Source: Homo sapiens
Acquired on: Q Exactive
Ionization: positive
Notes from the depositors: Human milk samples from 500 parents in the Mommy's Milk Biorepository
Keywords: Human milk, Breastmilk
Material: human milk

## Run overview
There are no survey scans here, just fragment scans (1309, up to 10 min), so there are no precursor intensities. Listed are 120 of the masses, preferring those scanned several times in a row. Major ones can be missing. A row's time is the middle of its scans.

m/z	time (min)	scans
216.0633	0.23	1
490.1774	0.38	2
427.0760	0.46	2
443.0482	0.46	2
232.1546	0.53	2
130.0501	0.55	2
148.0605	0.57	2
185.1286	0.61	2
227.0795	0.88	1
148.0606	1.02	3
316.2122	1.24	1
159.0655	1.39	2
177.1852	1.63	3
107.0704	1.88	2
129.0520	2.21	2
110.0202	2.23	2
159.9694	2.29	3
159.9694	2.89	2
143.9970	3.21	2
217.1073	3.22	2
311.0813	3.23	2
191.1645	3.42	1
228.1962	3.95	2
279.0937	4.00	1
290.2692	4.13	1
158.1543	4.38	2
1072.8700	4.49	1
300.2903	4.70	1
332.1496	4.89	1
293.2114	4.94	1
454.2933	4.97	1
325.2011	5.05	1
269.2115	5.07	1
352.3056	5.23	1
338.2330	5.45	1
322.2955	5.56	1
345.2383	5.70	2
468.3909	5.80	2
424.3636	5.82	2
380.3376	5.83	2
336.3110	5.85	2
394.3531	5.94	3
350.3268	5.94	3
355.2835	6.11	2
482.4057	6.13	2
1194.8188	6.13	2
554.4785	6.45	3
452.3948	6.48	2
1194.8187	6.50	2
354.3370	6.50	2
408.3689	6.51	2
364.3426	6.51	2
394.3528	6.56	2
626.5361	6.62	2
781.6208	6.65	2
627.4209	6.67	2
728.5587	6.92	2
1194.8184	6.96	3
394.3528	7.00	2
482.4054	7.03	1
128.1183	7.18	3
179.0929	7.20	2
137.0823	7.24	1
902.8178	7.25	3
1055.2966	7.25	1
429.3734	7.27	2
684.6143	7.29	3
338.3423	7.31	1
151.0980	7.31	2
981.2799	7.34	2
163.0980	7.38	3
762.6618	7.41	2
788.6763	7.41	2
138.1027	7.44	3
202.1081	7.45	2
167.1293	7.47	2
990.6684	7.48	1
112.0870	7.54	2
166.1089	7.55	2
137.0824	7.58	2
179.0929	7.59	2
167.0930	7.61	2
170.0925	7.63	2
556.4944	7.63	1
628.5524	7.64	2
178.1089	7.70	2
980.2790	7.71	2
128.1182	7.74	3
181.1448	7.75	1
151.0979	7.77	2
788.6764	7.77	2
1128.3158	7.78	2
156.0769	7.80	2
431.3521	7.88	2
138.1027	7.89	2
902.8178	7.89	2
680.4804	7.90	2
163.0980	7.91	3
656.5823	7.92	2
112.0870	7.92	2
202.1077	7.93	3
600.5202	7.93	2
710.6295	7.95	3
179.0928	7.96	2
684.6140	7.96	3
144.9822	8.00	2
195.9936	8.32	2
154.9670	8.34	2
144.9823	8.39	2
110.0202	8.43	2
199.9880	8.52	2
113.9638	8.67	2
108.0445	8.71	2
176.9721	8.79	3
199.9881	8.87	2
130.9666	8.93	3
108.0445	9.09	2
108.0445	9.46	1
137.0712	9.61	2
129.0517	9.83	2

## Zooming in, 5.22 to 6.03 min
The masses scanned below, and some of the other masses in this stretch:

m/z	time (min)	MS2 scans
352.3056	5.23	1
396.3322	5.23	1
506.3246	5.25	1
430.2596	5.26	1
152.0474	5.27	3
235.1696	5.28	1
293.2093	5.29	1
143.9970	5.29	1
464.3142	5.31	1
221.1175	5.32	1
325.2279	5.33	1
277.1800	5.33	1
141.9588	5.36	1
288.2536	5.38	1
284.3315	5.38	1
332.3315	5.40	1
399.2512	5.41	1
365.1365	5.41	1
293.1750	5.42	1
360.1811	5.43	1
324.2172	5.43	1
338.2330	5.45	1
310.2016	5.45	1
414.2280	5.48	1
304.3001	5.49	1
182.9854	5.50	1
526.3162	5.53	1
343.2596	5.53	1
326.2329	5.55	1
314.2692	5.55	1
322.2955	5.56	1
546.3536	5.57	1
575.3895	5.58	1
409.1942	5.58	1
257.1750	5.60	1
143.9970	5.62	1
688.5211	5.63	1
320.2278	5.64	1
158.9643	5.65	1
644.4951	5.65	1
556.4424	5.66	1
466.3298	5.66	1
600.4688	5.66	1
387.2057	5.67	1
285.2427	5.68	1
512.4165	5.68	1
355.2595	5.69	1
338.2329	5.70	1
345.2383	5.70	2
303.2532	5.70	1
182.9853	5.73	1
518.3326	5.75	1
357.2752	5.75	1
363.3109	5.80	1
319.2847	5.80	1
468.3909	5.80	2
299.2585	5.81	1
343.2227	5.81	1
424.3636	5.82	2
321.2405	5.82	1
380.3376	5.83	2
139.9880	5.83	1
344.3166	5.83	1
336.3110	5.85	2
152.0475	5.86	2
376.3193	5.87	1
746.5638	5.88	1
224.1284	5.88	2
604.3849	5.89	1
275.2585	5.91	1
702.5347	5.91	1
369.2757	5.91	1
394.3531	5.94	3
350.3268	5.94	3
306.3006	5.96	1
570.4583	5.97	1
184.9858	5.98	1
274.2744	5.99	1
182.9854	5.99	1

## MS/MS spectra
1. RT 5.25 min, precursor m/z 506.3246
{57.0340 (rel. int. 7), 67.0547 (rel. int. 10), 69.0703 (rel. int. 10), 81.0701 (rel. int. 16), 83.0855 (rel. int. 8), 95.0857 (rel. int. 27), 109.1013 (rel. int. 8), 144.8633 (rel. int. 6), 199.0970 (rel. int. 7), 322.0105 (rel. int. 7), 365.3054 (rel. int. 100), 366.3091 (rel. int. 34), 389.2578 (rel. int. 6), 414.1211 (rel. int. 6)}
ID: LPE 20:2, C25H48NO7P, [M+H]+; lysophosphatidylethanolamine by its class-specific fragments. The chain is known only by its carbons and double bonds.
Peak assignments: 57.0340 C3H5O+; 67.0547 C5H7+; 69.0703 C5H9+; 81.0701 C6H9+; 83.0855 C6H11+; 95.0857 C7H11+; 109.1013 C8H13+; 199.0970 C10H15O4+; 365.3054 C23H41O3+

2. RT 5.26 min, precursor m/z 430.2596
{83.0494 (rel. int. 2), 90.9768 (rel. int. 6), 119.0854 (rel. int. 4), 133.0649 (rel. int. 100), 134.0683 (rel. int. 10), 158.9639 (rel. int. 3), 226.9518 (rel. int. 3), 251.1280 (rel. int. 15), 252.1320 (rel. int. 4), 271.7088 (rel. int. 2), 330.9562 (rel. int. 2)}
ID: Best ion formula, uncertain: C20H41NNaO5S+. Another ion of the same compound would help confirm this.
Peak assignments: 119.0854 C9H11+; 133.0649 C9H9O+

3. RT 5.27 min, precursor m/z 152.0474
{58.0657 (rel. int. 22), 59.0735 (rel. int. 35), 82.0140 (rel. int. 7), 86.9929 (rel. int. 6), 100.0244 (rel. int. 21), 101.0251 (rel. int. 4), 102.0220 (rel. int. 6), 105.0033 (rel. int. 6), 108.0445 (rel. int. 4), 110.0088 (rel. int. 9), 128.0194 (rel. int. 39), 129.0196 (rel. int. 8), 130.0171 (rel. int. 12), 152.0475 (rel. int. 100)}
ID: Best ion formula, uncertain: C6H11KNO+. Another ion of the same compound would help confirm this.

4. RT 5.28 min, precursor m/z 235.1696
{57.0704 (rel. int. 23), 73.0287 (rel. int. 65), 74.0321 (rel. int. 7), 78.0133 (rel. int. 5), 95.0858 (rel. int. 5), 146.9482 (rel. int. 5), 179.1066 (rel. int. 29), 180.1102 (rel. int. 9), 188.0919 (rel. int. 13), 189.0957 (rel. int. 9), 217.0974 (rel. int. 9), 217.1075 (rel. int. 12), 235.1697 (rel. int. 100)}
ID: [M+H]+ of C15H22O2; best candidate, uncertain: 3,5-Ditert-butyl-4-hydroxybenzaldehyde, CC(C)(C)c1cc(C=O)cc(C(C)(C)C)c1O.
Peak assignments: 57.0704 C4H9+; 73.0287 C3H5O2+; 95.0858 C7H11+; 179.1066 C11H15O2+; 235.1697 precursor
Possible structures for C15H22O2 [M+H]+ (probability): 3,5-Ditert-butyl-4-hydroxybenzaldehyde, CC(C)(C)c1cc(C=O)cc(C(C)(C)C)c1O 58%; 3,5-Di-tert-butylsalicylaldehyde, CC(C)(C)c1cc(C=O)c(O)c(C(C)(C)C)c1 29%; none of these 13%

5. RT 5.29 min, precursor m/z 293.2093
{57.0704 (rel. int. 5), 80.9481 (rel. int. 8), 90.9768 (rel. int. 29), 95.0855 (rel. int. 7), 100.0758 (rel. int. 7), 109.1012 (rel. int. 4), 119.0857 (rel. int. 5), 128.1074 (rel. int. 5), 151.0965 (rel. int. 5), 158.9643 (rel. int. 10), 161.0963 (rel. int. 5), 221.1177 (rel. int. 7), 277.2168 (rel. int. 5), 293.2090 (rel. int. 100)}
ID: Best ion formula, uncertain: C16H30NaO3+. Another ion of the same compound would help confirm this.

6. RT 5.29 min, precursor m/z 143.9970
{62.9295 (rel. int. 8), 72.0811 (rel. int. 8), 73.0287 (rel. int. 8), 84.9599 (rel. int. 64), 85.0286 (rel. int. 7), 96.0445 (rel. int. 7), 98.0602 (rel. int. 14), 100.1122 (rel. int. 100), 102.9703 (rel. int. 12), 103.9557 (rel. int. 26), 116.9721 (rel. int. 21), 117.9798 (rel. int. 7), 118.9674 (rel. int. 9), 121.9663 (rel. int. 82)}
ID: No annotation.

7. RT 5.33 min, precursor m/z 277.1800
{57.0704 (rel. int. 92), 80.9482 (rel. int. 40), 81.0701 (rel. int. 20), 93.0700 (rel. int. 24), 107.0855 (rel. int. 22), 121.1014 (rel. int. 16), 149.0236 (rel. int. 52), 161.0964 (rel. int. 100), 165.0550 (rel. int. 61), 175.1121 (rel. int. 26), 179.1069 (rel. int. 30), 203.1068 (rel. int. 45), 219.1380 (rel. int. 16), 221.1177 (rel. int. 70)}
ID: C17H25O3+; most likely C17H24O3 as [M+H]+. No structure assigned.
Peak assignments: 57.0704 C4H9+; 81.0701 C6H9+; 93.0700 C7H9+; 107.0855 C8H11+; 121.1014 C9H13+; 149.0236 C8H5O3+; 161.0964 C11H13O+; 165.0550 C9H9O3+; 175.1121 C12H15O+; 179.1069 C11H15O2+; 203.1068 C13H15O2+; 219.1380 C14H19O2+; 221.1177 C13H17O3+

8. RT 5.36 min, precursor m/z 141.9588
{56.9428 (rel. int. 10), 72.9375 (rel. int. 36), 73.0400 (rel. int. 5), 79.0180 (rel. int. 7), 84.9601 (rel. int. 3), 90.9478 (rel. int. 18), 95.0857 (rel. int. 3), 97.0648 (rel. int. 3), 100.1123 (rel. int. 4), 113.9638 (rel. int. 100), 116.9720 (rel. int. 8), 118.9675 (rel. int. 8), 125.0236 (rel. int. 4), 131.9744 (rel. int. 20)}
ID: Reads as inorganic or metal-containing ion.

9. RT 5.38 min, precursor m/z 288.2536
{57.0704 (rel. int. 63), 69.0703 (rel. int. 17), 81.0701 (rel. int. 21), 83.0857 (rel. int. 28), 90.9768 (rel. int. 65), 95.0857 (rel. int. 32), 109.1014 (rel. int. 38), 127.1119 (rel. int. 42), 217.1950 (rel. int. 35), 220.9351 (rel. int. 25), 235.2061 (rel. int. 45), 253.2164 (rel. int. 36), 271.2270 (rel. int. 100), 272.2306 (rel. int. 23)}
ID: C16H34NO3+; most likely C16H30O3 as [M+NH4]+. No structure assigned.
Peak assignments: 57.0704 C4H9+; 69.0703 C5H9+; 81.0701 C6H9+; 83.0857 C6H11+; 95.0857 C7H11+; 109.1014 C8H13+; 127.1119 C8H15O+; 217.1950 C16H25+; 235.2061 C16H27O+; 253.2164 C16H29O2+; 271.2270 C16H31O3+

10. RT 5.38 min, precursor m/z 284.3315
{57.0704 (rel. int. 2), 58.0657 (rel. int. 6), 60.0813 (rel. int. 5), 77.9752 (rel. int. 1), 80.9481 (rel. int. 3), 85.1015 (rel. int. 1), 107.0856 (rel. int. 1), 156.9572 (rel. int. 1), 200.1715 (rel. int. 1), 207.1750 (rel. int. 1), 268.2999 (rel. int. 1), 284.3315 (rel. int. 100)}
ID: Tentatively cetrimonium, CCCCCCCCCCCCCCCC[N+](C)(C)C or a related isomer (C19H42N, [M]+). Likely class: Organonitrogen compounds.
Peak assignments: 57.0704 C4H9+; 58.0657 C3H8N+; 60.0813 C3H10N+; 85.1015 C6H13+; 268.2999 C18H38N+; 284.3315 precursor

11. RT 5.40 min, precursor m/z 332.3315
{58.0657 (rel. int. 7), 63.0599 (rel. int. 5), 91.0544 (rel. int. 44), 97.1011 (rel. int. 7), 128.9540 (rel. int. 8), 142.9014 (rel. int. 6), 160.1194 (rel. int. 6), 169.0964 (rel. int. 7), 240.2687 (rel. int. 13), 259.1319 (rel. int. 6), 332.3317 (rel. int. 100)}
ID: Likely Benzyl-dimethyl-tetradecylammonium, CCCCCCCCCCCCCC[N+](C)(C)Cc1ccccc1 or a close isomer (C23H42N, [M]+). Likely class: Benzene and substituted derivatives.
Peak assignments: 58.0657 C3H8N+; 91.0544 C7H7+; 97.1011 C7H13+; 240.2687 C16H34N+; 332.3317 precursor

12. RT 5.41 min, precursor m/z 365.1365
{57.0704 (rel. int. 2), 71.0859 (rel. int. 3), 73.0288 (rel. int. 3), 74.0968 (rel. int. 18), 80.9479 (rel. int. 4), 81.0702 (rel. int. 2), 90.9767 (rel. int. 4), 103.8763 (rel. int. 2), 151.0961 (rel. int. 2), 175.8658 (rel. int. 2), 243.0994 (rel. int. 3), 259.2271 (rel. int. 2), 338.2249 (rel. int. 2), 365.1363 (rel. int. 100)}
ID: Ion formula C20H22NaO5+; adduct and structure open. Another ion of the same compound would help confirm this.

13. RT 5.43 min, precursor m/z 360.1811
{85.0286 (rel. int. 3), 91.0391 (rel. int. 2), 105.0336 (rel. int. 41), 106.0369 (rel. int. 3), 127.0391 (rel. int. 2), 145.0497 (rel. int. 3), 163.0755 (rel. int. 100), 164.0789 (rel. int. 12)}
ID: [M+NH4]+ of C20H22O5; best candidate, uncertain: Di(propylene glycol) dibenzoate, CC(COCC(C)OC(=O)c1ccccc1)OC(=O)c1ccccc1. Likely class: Benzene and substituted derivatives.
Peak assignments: 105.0336 C7H5O+; 163.0755 C10H11O2+
Possible structures for C20H22O5 [M+NH4]+ (probability): Di(propylene glycol) dibenzoate, CC(COCC(C)OC(=O)c1ccccc1)OC(=O)c1ccccc1 63%; 2-(2-benzoyloxypropoxy)propyl benzoate, CC(COC(=O)c1ccccc1)OCC(C)OC(=O)c1ccccc1 14%; 2-(1-benzoyloxypropan-2-yloxy)propyl benzoate, CC(COC(=O)c1ccccc1)OC(C)COC(=O)c1ccccc1 6%; 3-(3-benzoyloxypropoxy)propyl benzoate, O=C(OCCCOCCCOC(=O)c1ccccc1)c1ccccc1 4%; none of these 13%

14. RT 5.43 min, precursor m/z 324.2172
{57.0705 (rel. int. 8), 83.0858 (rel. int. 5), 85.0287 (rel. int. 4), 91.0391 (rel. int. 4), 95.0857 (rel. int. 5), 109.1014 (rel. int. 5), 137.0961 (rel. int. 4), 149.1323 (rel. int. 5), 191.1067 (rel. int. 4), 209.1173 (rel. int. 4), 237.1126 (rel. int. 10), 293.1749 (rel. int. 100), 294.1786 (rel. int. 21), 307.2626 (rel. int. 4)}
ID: Best ion formula, uncertain: C18H30NO4+.
Peak assignments: 57.0705 C4H9+; 83.0858 C6H11+; 95.0857 C7H11+; 109.1014 C8H13+; 137.0961 C9H13O+; 149.1323 C11H17+; 191.1067 C12H15O2+; 209.1173 C12H17O3+; 237.1126 C13H17O4+; 293.1749 C17H25O4+

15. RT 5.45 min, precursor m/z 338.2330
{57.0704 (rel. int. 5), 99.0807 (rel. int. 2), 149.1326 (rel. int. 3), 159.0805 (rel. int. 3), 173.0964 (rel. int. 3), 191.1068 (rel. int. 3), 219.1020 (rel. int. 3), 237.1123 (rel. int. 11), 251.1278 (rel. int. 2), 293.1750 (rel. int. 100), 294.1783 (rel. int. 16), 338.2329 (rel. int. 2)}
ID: Best ion formula, uncertain: C19H32NO4+. A better scan would help confirm this.
Peak assignments: 57.0704 C4H9+; 237.1123 C13H17O4+; 293.1750 C17H25O4+; 338.2329 precursor

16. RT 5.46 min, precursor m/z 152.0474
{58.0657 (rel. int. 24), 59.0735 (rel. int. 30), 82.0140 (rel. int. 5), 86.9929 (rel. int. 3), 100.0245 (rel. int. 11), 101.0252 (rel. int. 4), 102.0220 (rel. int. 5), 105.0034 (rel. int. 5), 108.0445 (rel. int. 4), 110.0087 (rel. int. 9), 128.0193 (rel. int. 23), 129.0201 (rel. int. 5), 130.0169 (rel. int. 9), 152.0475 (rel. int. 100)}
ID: Ion formula C6H11KNO+; adduct and structure open. Another ion of the same compound would help confirm this.

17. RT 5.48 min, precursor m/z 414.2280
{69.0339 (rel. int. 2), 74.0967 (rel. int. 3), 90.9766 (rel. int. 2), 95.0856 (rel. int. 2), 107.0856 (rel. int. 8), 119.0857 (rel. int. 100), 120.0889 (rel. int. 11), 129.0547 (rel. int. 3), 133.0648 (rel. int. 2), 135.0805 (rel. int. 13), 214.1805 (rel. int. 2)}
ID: C24H32NO5+; most likely C24H28O5 as [M+NH4]+. No structure assigned.
Peak assignments: 107.0856 C8H11+; 119.0857 C9H11+; 135.0805 C9H11O+

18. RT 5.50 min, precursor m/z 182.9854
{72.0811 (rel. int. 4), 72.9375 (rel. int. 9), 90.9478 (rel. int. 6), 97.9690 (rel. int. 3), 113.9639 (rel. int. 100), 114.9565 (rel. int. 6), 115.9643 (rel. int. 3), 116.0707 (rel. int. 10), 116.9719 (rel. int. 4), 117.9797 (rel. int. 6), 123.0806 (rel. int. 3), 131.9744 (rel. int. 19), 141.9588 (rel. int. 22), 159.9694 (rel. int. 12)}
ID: Reads as inorganic or metal-containing ion.

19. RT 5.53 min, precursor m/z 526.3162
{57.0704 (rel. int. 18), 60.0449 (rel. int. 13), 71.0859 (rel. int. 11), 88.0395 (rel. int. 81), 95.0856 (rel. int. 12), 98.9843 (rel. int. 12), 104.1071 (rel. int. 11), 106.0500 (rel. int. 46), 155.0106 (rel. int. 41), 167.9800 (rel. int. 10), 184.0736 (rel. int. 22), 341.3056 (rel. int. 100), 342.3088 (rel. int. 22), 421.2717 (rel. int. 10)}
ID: A weak lead: LPS 18:0, C24H48NO9P, [M+H]+.
Peak assignments: 57.0704 C4H9+; 60.0449 C2H6NO+; 71.0859 C5H11+; 88.0395 C3H6NO2+; 95.0856 C7H11+; 98.9843 H4O4P+; 104.1071 C5H14NO+; 106.0500 C3H8NO3+; 155.0106 C3H8O5P+; 184.0736 C5H15NO4P+; 341.3056 C21H41O3+; 421.2717 C21H42O6P+

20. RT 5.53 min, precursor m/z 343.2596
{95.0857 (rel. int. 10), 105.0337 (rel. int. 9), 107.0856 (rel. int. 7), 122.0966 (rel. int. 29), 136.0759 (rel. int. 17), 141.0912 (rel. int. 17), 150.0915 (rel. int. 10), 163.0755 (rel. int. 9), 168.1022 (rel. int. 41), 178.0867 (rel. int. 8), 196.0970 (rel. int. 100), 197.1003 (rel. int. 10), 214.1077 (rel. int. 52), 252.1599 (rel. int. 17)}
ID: C18H35N2O4+; most likely C18H31NO4 as [M+NH4]+. No structure assigned.
Peak assignments: 95.0857 C7H11+; 105.0337 C7H5O+; 107.0856 C8H11+; 122.0966 C8H12N+; 136.0759 C8H10NO+; 141.0912 C8H13O2+; 150.0915 C9H12NO+; 163.0755 C10H11O2+; 168.1022 C9H14NO2+; 178.0867 C10H12NO2+; 214.1077 C10H16NO4+

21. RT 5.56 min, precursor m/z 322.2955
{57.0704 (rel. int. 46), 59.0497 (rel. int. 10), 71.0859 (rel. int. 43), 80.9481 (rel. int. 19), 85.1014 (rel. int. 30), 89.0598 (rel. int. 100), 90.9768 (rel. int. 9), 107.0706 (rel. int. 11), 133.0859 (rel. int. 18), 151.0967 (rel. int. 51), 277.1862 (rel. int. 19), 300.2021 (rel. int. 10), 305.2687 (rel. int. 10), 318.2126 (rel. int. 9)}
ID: Tentatively 2-[2-(2-undecoxyethoxy)ethoxy]ethanol, CCCCCCCCCCCOCCOCCOCCO or a related isomer (C17H36O4, [M+NH4]+). Likely class: Organooxygen compounds.
Peak assignments: 57.0704 C4H9+; 59.0497 C3H7O+; 71.0859 C5H11+; 85.1014 C6H13+; 107.0706 C4H11O3+; 151.0967 C6H15O4+; 305.2687 C17H37O4+

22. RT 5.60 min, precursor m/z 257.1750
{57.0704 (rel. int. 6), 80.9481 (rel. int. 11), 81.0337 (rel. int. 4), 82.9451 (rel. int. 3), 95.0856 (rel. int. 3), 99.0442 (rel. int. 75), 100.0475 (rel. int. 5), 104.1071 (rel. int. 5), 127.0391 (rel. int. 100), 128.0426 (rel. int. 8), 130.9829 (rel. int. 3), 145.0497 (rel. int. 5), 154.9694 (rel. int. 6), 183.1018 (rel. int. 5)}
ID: C14H25O4+; most likely C14H24O4 as [M+H]+. No structure assigned.
Peak assignments: 57.0704 C4H9+; 81.0337 C5H5O+; 99.0442 C5H7O2+; 127.0391 C6H7O3+; 145.0497 C6H9O4+; 183.1018 C10H15O3+

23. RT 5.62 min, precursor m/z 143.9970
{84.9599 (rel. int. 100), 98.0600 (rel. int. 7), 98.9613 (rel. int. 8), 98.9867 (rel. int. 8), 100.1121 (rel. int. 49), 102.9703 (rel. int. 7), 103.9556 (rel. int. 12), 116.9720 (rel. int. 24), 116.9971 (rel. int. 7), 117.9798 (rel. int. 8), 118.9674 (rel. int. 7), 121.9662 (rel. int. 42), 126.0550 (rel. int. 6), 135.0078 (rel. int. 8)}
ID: Reads as inorganic or metal-containing ion.

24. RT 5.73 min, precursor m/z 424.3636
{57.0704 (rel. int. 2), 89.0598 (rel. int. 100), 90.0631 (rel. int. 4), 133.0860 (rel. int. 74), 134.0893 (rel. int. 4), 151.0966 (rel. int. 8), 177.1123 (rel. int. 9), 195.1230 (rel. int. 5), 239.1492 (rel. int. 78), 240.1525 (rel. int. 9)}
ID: Likely Laureth-5, CCCCCCCCCCCCOCCOCCOCCOCCOCCO or a close isomer (C22H46O6, [M+NH4]+). Likely class: Organooxygen compounds.
Peak assignments: 151.0966 C6H15O4+; 195.1230 C8H19O5+; 239.1492 C10H23O6+
Possible structures for C22H46O6 [M+NH4]+ (probability): Laureth-5, CCCCCCCCCCCCOCCOCCOCCOCCOCCO 49%; CCCCCCCCCCC(C)OCCOCCOCCOCCOCCO 17%; CCCCCCCCCC(CC)OCCOCCOCCOCCOCCO 9%; CCCCCCCC(CCCC)OCCOCCOCCOCCOCCO 4%; none of these 21%

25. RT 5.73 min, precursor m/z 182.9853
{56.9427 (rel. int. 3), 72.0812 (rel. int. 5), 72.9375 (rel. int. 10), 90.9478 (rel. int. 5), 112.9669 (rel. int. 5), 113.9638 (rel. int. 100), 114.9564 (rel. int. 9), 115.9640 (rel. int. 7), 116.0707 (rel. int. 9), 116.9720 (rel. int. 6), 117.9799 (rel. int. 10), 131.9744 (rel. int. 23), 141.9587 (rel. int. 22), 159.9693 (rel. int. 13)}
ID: Reads as inorganic or metal-containing ion.

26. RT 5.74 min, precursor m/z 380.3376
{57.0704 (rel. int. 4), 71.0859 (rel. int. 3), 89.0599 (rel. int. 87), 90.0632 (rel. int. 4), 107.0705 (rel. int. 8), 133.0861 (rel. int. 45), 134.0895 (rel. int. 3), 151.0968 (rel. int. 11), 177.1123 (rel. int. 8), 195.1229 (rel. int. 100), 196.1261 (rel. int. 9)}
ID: Tentatively 3,6,9,12-Tetraoxatetracosan-1-ol, CCCCCCCCCCCCOCCOCCOCCOCCO or a related isomer (C20H42O5, [M+NH4]+). Likely class: Organooxygen compounds.
Peak assignments: 57.0704 C4H9+; 107.0705 C4H11O3+; 151.0968 C6H15O4+; 195.1229 C8H19O5+

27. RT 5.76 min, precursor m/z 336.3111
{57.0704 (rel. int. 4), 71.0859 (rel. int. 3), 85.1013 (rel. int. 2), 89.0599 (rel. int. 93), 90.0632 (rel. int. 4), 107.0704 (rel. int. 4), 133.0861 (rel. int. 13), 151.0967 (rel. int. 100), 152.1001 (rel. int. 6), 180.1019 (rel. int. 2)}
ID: Likely Triethylene Glycol Monododecyl Ether, CCCCCCCCCCCCOCCOCCOCCO or a close isomer (C18H38O4, [M+NH4]+). Likely class: Organooxygen compounds.
Peak assignments: 57.0704 C4H9+; 107.0704 C4H11O3+; 151.0967 C6H15O4+

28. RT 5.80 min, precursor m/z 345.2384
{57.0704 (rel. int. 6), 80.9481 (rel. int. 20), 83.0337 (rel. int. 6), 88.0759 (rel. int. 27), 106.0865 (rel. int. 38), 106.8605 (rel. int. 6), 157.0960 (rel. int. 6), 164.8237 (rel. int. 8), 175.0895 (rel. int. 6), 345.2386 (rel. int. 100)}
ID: Low-mass fragments fit 106.0865 C4H12NO2+, 88.0759 C4H10NO+, 57.0704 C4H9+.

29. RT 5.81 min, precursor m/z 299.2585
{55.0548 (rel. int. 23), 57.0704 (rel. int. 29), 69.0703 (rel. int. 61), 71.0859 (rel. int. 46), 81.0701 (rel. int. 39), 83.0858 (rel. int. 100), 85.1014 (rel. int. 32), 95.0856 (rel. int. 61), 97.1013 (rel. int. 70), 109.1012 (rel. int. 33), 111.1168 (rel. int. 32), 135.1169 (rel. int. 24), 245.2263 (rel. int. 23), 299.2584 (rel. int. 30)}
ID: Ion formula C18H35O3+; adduct and structure open.
Peak assignments: 55.0548 C4H7+; 57.0704 C4H9+; 69.0703 C5H9+; 71.0859 C5H11+; 81.0701 C6H9+; 83.0858 C6H11+; 85.1014 C6H13+; 95.0856 C7H11+; 97.1013 C7H13+; 109.1012 C8H13+; 111.1168 C8H15+; 135.1169 C10H15+; 245.2263 C18H29+; 299.2584 precursor

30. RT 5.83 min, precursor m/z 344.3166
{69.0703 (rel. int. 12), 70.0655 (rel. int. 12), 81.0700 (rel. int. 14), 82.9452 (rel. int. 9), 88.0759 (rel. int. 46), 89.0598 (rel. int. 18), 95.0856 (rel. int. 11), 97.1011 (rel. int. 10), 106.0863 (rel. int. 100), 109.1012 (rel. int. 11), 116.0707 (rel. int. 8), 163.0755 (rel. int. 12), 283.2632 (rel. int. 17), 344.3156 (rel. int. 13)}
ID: C20H42NO3+; most likely C20H41NO3 as [M+H]+. No structure assigned. Likely class: Fatty Acyls.
Peak assignments: 69.0703 C5H9+; 70.0655 C4H8N+; 81.0700 C6H9+; 88.0759 C4H10NO+; 95.0856 C7H11+; 97.1011 C7H13+; 106.0863 C4H12NO2+; 109.1012 C8H13+; 116.0707 C5H10NO2+; 283.2632 C18H35O2+; 344.3156 precursor
Possible structures for C20H41NO3 [M+H]+ (probability): N,N-bis(2-hydroxyethyl)hexadecanamide, CCCCCCCCCCCCCCCC(=O)N(CCO)CCO 45%; none of these 55%

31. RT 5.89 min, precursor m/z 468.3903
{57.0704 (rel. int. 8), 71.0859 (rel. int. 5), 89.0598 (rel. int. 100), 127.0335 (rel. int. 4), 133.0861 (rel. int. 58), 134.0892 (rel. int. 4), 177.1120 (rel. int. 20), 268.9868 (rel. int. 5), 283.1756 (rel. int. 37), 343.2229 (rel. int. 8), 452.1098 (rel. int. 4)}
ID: C24H54NO7+; most likely C24H50O7 as [M+NH4]+. No structure assigned. Likely class: Organooxygen compounds.
Peak assignments: 57.0704 C4H9+; 71.0859 C5H11+; 283.1756 C12H27O7+
Possible structures for C24H50O7 [M+NH4]+ (probability): Hexaethylene glycol monododecyl ether, CCCCCCCCCCCCOCCOCCOCCOCCOCCOCCO 15%; CCCCCCCCCCC(C)OCCOCCOCCOCCOCCOCCO (in silico) 5%; CCCCCCCC(CCCC)OCCOCCOCCOCCOCCOCCO 4%; none of these 76%

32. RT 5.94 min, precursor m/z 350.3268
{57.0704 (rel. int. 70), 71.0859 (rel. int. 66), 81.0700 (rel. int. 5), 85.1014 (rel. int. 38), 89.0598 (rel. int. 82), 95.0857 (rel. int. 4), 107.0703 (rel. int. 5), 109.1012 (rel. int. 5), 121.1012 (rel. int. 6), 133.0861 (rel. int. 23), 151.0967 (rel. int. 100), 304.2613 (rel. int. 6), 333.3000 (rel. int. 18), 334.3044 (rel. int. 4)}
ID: Tentatively 2-[2-(2-tridecoxyethoxy)ethoxy]ethanol, CCCCCCCCCCCCCOCCOCCOCCO or a related isomer (C19H40O4, [M+NH4]+). Likely class: Organooxygen compounds.
Peak assignments: 57.0704 C4H9+; 71.0859 C5H11+; 81.0700 C6H9+; 85.1014 C6H13+; 95.0857 C7H11+; 107.0703 C4H11O3+; 109.1012 C8H13+; 121.1012 C9H13+; 151.0967 C6H15O4+; 333.3000 C19H41O4+

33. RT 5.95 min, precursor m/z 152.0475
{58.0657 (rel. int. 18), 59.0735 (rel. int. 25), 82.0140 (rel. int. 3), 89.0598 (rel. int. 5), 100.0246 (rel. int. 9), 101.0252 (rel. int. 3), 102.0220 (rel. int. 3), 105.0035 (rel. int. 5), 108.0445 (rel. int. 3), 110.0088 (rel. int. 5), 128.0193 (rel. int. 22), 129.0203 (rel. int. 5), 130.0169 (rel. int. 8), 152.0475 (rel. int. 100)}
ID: Ion formula C6H11KNO+; adduct and structure open. Another ion of the same compound would help confirm this.

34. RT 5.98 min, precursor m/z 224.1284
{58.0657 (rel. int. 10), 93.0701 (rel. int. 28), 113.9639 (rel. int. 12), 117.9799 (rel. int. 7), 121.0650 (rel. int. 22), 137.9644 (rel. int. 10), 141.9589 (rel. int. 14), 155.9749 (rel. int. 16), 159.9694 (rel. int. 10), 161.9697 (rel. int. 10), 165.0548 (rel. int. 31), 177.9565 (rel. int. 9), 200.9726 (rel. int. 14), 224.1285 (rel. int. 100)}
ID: Ion formula C12H18NO3+; adduct and structure open.

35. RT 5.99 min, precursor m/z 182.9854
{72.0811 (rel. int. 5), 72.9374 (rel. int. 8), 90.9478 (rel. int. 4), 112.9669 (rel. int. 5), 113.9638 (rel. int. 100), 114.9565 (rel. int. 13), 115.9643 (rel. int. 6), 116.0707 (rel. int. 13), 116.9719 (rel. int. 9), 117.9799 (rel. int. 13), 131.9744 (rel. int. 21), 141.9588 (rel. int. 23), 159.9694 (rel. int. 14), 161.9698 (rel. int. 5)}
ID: Reads as inorganic or metal-containing ion.

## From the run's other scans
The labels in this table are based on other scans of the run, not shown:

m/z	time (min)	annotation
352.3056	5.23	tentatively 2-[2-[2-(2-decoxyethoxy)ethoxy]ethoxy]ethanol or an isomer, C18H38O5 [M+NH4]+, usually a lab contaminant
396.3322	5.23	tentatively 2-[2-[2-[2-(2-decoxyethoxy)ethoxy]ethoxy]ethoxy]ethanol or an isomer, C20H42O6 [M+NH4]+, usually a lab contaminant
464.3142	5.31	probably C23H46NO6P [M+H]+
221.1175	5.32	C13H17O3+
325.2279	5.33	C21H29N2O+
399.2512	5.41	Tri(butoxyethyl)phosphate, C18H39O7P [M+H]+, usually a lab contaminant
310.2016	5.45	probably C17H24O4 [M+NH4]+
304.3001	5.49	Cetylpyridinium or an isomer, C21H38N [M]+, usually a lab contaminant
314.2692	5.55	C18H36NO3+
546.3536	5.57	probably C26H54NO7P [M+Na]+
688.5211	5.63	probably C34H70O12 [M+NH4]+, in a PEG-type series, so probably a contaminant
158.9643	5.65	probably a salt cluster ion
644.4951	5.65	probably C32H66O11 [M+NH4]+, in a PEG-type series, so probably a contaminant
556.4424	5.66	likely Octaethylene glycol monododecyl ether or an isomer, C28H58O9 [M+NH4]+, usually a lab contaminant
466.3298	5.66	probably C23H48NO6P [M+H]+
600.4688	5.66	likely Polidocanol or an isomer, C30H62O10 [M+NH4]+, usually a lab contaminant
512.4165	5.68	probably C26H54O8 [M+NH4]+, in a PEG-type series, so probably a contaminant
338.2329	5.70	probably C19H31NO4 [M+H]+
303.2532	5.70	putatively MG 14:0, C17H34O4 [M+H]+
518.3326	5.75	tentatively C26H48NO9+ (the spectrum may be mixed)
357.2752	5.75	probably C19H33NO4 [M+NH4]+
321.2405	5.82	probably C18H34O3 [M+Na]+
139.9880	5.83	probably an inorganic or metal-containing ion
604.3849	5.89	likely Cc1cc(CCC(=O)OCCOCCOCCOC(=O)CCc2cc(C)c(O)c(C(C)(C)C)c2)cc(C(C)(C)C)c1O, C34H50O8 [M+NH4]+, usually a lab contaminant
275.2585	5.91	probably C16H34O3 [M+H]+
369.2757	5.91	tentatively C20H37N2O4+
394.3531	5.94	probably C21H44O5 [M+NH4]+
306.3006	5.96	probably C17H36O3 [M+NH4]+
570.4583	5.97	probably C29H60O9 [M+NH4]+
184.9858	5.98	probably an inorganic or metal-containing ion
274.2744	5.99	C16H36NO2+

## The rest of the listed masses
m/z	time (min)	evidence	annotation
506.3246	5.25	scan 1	LPE 20:2, C25H48NO7P [M+H]+
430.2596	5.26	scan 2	tentatively C20H41NNaO5S+
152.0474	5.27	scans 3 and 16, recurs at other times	tentatively C6H11KNO+ (perhaps background, or a peak's tail)
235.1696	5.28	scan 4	tentatively 3,5-Ditert-butyl-4-hydroxybenzaldehyde, C15H22O2 [M+H]+, usually a lab contaminant
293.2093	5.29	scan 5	tentatively C16H30NaO3+
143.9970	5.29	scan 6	unknown
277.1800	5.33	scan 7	probably C17H24O3 [M+H]+
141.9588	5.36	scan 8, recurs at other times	probably an inorganic or metal-containing ion (perhaps background, or a peak's tail)
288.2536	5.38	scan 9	probably C16H30O3 [M+NH4]+
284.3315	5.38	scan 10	tentatively cetrimonium or an isomer, C19H42N [M]+, usually a lab contaminant
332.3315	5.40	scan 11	likely Benzyl-dimethyl-tetradecylammonium or an isomer, C23H42N [M]+, usually a lab contaminant
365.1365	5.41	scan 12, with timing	probably [M+Na]+ of the molecule that gives 360.1811 (tentatively Di(propylene glycol) dibenzoate), usually a lab contaminant
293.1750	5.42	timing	probably [M+H]+ of the molecule that gives 310.2016 (C17H24O4)
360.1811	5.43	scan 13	tentatively Di(propylene glycol) dibenzoate, C20H22O5 [M+NH4]+, usually a lab contaminant
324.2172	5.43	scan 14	tentatively C18H30NO4+
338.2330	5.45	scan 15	tentatively C19H32NO4+
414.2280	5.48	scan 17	probably C24H28O5 [M+NH4]+
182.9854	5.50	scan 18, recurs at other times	probably an inorganic or metal-containing ion (perhaps background, or a peak's tail)
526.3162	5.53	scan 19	tentatively LPS 18:0, C24H48NO9P [M+H]+
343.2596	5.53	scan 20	probably C18H31NO4 [M+NH4]+
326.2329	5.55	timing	probably [M+H]+ of the molecule that gives 343.2596 (C18H31NO4)
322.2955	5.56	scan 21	tentatively 2-[2-(2-undecoxyethoxy)ethoxy]ethanol or an isomer, C17H36O4 [M+NH4]+, usually a lab contaminant
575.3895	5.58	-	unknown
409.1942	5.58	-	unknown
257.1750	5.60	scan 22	probably C14H24O4 [M+H]+
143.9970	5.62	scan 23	probably an inorganic or metal-containing ion
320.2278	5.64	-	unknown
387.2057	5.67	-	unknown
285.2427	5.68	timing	probably [M+H-H2O]+ of the molecule that gives 303.2532 (putatively MG 14:0)
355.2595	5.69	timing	probably [M+NH4]+ of the molecule that gives 338.2329 (C19H31NO4)
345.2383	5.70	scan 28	unknown
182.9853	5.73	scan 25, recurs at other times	probably an inorganic or metal-containing ion (perhaps background, or a peak's tail)
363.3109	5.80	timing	probably [M+H]+ of the molecule that gives 380.3376 (tentatively 3,6,9,12-Tetraoxatetracosan-1-ol or an isomer), usually a lab contaminant
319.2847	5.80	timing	probably [M+H]+ of the molecule that gives 336.3110 (likely Triethylene Glycol Monododecyl Ether or an isomer), usually a lab contaminant
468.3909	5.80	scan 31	probably C24H50O7 [M+NH4]+, in a PEG-type series, so probably a contaminant
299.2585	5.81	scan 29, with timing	probably [M+H]+ of the molecule that gives 321.2405 (C18H34O3)
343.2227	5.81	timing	probably [M+2Na-H]+ of the molecule that gives 321.2405 (C18H34O3)
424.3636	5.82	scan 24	likely Laureth-5 or an isomer, C22H46O6 [M+NH4]+, usually a lab contaminant
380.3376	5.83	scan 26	tentatively 3,6,9,12-Tetraoxatetracosan-1-ol or an isomer, C20H42O5 [M+NH4]+, usually a lab contaminant
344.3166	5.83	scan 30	probably C20H41NO3 [M+H]+
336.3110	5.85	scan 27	likely Triethylene Glycol Monododecyl Ether or an isomer, C18H38O4 [M+NH4]+, usually a lab contaminant
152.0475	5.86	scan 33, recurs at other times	probably C6H11KNO+ (perhaps background, or a peak's tail)
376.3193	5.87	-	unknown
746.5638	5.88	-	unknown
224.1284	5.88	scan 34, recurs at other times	probably C12H18NO3+ (perhaps background, or a peak's tail)
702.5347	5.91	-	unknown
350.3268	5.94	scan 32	tentatively 2-[2-(2-tridecoxyethoxy)ethoxy]ethanol or an isomer, C19H40O4 [M+NH4]+, usually a lab contaminant
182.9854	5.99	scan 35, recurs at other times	probably an inorganic or metal-containing ion (perhaps background, or a peak's tail)

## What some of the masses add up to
- At 5.43 min, 2 masses probably come from one molecule, tentatively Di(propylene glycol) dibenzoate (C20H22O5), usually a lab contaminant: 360.1811 [M+NH4]+ and 365.1365 [M+Na]+.
- At 5.45 min, 2 masses probably come from one molecule, C17H24O4: 310.2016 [M+NH4]+ and 293.1750 [M+H]+.
- At 5.53 min, 2 masses probably come from one molecule, C18H31NO4: 343.2596 [M+NH4]+ and 326.2329 [M+H]+.
- At 5.70 min, 2 masses probably come from one molecule, C19H31NO4: 338.2329 [M+H]+ and 355.2595 [M+NH4]+.
- At 5.70 min, 2 masses probably come from one molecule, putatively MG 14:0 (C17H34O4): 303.2532 [M+H]+ and 285.2427 [M+H-H2O]+.
- At 5.82 min, 3 masses probably come from one molecule, C18H34O3: 321.2405 [M+Na]+, 299.2585 [M+H]+ and 343.2227 [M+2Na-H]+.
- At 5.83 min, 2 masses probably come from one molecule, tentatively 3,6,9,12-Tetraoxatetracosan-1-ol or an isomer (C20H42O5), usually a lab contaminant: 380.3376 [M+NH4]+ and 363.3109 [M+H]+.
- At 5.85 min, 2 masses probably come from one molecule, likely Triethylene Glycol Monododecyl Ether or an isomer (C18H38O4), usually a lab contaminant: 336.3110 [M+NH4]+ and 319.2847 [M+H]+.